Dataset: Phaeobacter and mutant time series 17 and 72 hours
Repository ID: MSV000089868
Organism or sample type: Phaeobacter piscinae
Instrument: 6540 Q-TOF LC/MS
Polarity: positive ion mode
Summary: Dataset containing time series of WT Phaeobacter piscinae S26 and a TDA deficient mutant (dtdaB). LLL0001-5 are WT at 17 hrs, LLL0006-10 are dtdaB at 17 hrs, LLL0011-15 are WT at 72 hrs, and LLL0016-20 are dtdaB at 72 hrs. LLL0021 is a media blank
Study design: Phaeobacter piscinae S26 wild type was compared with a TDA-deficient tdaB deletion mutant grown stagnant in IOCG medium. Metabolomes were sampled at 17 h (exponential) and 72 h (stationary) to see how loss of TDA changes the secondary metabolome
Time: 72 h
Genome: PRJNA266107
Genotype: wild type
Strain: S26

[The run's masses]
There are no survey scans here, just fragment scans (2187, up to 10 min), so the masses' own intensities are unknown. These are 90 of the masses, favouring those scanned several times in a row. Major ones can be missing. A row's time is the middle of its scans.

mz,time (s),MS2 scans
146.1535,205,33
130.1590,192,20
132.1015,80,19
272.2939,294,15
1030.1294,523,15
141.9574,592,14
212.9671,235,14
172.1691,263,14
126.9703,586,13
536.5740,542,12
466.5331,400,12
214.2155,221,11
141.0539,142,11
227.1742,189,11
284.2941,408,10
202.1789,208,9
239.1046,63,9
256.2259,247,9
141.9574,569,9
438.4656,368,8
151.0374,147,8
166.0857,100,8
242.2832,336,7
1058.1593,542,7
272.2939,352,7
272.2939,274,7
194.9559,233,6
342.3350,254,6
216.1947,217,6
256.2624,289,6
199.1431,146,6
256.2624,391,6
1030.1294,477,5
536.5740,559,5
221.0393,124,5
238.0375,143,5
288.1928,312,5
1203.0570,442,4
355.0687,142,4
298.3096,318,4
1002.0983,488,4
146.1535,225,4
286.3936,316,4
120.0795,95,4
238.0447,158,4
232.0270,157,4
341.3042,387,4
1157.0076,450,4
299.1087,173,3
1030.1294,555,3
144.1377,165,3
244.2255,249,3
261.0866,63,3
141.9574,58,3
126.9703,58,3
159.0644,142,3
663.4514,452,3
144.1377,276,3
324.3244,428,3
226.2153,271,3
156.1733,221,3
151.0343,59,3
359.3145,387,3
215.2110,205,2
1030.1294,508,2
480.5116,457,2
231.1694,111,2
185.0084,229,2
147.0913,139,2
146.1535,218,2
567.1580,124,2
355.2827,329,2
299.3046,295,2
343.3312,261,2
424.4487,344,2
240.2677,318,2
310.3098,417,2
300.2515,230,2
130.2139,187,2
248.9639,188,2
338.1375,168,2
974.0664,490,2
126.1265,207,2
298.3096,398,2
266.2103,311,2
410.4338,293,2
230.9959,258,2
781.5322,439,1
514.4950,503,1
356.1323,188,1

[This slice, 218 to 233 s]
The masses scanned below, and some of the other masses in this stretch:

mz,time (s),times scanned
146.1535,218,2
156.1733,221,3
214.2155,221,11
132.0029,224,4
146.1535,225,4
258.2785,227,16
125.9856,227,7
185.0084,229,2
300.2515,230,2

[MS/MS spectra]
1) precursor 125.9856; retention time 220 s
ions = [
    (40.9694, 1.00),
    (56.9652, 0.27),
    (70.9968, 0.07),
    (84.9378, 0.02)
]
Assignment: Likely inorganic or metal-containing ion. A better scan would help confirm this. Estimated probability 0.68.

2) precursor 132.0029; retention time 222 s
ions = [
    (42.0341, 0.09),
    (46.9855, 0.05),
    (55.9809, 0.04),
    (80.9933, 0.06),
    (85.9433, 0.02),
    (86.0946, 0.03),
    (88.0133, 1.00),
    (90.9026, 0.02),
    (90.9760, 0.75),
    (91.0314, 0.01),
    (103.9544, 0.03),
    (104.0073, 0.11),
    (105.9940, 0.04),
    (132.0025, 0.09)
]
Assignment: Likely inorganic or metal-containing ion. A better scan would help confirm this. Estimated probability 0.78.

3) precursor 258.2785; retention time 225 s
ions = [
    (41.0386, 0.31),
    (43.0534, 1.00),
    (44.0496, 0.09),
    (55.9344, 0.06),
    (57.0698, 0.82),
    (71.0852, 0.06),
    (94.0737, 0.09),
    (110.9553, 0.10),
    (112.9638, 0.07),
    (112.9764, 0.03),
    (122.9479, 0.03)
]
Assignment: The ion is C16H36NO+. Estimated probability 0.96.
Assigned peaks:
71.0852: C5H11+
57.0698: C4H9+
44.0496: C2H6N+
43.0534: C3H7+
41.0386: C3H5+

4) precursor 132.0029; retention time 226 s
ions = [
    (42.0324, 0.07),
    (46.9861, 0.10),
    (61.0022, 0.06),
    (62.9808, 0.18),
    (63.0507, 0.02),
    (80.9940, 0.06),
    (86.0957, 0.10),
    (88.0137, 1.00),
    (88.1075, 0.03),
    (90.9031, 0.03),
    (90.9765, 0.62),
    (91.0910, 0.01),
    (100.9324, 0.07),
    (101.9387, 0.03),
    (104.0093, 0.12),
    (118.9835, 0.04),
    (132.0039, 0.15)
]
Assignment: Likely inorganic or metal-containing ion. A better scan would help confirm this. Estimated probability 0.78.

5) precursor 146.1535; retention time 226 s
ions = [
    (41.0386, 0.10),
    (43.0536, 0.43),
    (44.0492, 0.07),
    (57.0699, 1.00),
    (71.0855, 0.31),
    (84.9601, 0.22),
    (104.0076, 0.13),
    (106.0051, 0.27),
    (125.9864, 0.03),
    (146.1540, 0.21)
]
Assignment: The ion is C8H20NO+. Estimated probability 1.00. Class: Organonitrogen compounds.
Assigned peaks:
146.1540: precursor
71.0855: C5H11+
57.0699: C4H9+
44.0492: C2H6N+
43.0536: C3H7+
41.0386: C3H5+

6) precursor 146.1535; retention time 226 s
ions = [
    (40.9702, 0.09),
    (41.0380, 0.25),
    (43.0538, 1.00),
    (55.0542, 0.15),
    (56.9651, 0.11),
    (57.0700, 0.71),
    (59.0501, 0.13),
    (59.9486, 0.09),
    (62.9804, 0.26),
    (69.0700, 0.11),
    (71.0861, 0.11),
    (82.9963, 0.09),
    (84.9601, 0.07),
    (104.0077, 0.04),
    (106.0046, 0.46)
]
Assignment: The ion is C8H20NO+. Estimated probability 1.00.
Assigned peaks:
71.0861: C5H11+
69.0700: C5H9+
59.0501: C3H7O+
57.0700: C4H9+
55.0542: C4H7+
43.0538: C3H7+
41.0380: C3H5+

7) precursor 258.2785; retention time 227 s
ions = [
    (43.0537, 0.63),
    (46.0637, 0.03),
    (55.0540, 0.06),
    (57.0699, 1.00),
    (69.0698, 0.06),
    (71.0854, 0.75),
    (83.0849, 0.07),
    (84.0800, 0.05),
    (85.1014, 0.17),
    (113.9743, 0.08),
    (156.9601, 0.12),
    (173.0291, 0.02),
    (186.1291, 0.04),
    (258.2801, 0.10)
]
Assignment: The ion is C16H36NO+. Estimated probability 0.99.
Assigned peaks:
258.2801: precursor
85.1014: C6H13+
84.0800: C5H10N+
83.0849: C6H11+
71.0854: C5H11+
69.0698: C5H9+
57.0699: C4H9+
55.0540: C4H7+
43.0537: C3H7+

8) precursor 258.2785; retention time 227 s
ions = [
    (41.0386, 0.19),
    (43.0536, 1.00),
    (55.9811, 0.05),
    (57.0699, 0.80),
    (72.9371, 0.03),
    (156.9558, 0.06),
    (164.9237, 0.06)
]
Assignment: The ion is C16H36NO+. Estimated probability 0.96.
Assigned peaks:
57.0699: C4H9+
43.0536: C3H7+
41.0386: C3H5+

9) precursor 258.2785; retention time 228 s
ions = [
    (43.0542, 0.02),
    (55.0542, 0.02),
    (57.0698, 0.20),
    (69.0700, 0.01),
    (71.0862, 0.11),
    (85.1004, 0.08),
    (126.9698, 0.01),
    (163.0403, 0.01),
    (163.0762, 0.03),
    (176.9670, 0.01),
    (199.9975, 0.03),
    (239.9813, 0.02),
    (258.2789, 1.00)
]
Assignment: The ion is C16H36NO+. Estimated probability 1.00.
Assigned peaks:
258.2789: precursor
85.1004: C6H13+
71.0862: C5H11+
69.0700: C5H9+
57.0698: C4H9+
55.0542: C4H7+
43.0542: C3H7+

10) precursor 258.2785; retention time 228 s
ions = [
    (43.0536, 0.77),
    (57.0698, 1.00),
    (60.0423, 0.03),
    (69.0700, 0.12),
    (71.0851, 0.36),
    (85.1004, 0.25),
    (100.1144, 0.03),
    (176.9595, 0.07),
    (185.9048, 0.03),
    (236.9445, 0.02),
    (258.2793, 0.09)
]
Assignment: The ion is C16H36NO+. Estimated probability 0.99.
Assigned peaks:
258.2793: precursor
85.1004: C6H13+
71.0851: C5H11+
69.0700: C5H9+
57.0698: C4H9+
43.0536: C3H7+

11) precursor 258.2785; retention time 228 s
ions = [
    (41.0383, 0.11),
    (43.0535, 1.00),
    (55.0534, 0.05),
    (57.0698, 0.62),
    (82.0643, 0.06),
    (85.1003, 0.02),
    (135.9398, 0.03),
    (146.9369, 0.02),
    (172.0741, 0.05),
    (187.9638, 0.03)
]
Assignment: The ion is C16H36NO+. Estimated probability 0.96.
Assigned peaks:
57.0698: C4H9+
55.0534: C4H7+
43.0535: C3H7+
41.0383: C3H5+

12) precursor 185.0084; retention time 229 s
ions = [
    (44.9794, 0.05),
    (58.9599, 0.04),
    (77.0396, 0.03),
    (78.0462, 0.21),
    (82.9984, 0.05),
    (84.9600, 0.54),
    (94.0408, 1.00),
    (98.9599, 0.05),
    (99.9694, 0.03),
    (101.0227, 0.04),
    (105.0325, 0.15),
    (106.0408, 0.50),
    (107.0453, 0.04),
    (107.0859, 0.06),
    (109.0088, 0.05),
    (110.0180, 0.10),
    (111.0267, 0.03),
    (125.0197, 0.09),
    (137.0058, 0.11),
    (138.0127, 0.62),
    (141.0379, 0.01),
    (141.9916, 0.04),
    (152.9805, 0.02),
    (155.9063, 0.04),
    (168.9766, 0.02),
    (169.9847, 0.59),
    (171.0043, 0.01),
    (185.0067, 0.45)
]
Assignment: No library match. Candidate ion formulas, none certain: C8H9OS2+, score 0.83. If C8H9OS2+: fragments: 137.0058 C7H5OS+, 105.0325 C7H5O+, 44.9794 CHS+. Mass differences fit CH4S to 137.0058.

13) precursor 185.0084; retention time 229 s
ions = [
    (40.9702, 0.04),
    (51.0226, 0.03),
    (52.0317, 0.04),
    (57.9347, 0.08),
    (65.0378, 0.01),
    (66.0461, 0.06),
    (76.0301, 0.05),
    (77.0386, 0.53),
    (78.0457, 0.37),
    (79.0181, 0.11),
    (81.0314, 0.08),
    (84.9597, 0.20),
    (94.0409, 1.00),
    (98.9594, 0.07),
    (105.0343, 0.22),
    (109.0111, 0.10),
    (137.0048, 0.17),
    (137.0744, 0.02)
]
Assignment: Level 4: C8H9OS2+.
Assigned peaks:
137.0048: C7H5OS+
109.0111: C6H5S+
105.0343: C7H5O+
94.0409: C6H6O+•
79.0181: C5H3O+
78.0457: C6H6+•
77.0386: C6H5+

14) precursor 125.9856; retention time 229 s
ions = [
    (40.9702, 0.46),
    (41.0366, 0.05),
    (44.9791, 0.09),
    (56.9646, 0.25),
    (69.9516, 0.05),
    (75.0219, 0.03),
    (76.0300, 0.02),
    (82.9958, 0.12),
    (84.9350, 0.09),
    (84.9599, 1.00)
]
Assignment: Likely inorganic or metal-containing ion. Estimated probability 0.80.

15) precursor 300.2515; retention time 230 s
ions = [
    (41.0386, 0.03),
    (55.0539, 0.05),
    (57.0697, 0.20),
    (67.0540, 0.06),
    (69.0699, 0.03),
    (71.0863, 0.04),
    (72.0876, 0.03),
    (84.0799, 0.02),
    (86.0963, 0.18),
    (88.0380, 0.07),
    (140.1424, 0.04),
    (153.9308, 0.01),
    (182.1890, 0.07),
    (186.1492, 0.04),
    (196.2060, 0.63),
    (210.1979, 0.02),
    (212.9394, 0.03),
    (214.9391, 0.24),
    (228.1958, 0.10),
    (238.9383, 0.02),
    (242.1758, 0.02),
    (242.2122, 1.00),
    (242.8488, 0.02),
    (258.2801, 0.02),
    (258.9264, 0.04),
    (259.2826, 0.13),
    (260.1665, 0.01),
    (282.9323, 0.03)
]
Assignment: Likely formula C17H33NO3 ([M+H]+, ion C17H34NO3+). Estimated probability 0.99. Class: Carboxylic acids and derivatives.
Assigned peaks:
242.2122: C14H28NO2+
228.1958: C13H26NO2+
196.2060: C13H26N+
182.1890: C12H24N+
86.0963: C5H12N+
67.0540: C5H7+
57.0697: C4H9+
55.0539: C4H7+

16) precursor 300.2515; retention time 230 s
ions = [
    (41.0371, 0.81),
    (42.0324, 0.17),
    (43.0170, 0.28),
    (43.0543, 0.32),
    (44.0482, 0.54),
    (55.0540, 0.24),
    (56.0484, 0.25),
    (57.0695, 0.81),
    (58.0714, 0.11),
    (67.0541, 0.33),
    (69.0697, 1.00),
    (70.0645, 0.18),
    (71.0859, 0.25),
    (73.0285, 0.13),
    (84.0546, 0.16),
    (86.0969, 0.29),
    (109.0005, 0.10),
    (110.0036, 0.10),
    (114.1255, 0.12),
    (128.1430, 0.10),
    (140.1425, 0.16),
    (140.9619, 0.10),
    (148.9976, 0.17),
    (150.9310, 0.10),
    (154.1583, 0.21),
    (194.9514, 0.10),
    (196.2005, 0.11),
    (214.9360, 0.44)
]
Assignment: Likely formula C17H33NO3 ([M+H]+, ion C17H34NO3+). Estimated probability 0.82.
Assigned peaks:
154.1583: C10H20N+
140.1425: C9H18N+
128.1430: C8H18N+
86.0969: C5H12N+
73.0285: C3H5O2+
71.0859: C5H11+
70.0645: C4H8N+
69.0697: C5H9+
67.0541: C5H7+
57.0695: C4H9+
56.0484: C3H6N+
55.0540: C4H7+
43.0543: C3H7+
43.0170: C2H3O+

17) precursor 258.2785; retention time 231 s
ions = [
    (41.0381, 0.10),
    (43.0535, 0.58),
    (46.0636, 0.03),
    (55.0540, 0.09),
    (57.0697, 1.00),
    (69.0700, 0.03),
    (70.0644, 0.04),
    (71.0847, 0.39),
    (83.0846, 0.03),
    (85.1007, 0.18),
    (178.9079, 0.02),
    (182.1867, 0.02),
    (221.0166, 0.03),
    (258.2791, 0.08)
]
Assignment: The ion is C16H36NO+. Estimated probability 0.96.
Assigned peaks:
258.2791: precursor
85.1007: C6H13+
71.0847: C5H11+
70.0644: C4H8N+
57.0697: C4H9+
55.0540: C4H7+
43.0535: C3H7+
41.0381: C3H5+

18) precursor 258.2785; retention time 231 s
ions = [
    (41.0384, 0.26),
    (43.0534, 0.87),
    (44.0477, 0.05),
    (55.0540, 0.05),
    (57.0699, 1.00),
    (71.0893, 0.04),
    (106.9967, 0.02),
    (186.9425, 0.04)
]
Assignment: The ion is C16H36NO+. Estimated probability 0.96.
Assigned peaks:
57.0699: C4H9+
55.0540: C4H7+
43.0534: C3H7+
41.0384: C3H5+

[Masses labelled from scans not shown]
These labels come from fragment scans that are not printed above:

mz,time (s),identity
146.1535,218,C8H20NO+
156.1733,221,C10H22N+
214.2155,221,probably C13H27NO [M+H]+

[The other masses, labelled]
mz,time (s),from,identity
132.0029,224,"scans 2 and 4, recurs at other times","probably an inorganic or metal-containing ion (perhaps background, or a peak's tail)"
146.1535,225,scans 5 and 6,C8H20NO+
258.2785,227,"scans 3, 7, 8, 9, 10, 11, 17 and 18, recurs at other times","C16H36NO+ (perhaps background, or a peak's tail)"
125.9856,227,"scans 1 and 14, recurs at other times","probably an inorganic or metal-containing ion (perhaps background, or a peak's tail)"
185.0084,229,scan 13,C8H9OS2+
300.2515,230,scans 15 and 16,probably C17H33NO3 [M+H]+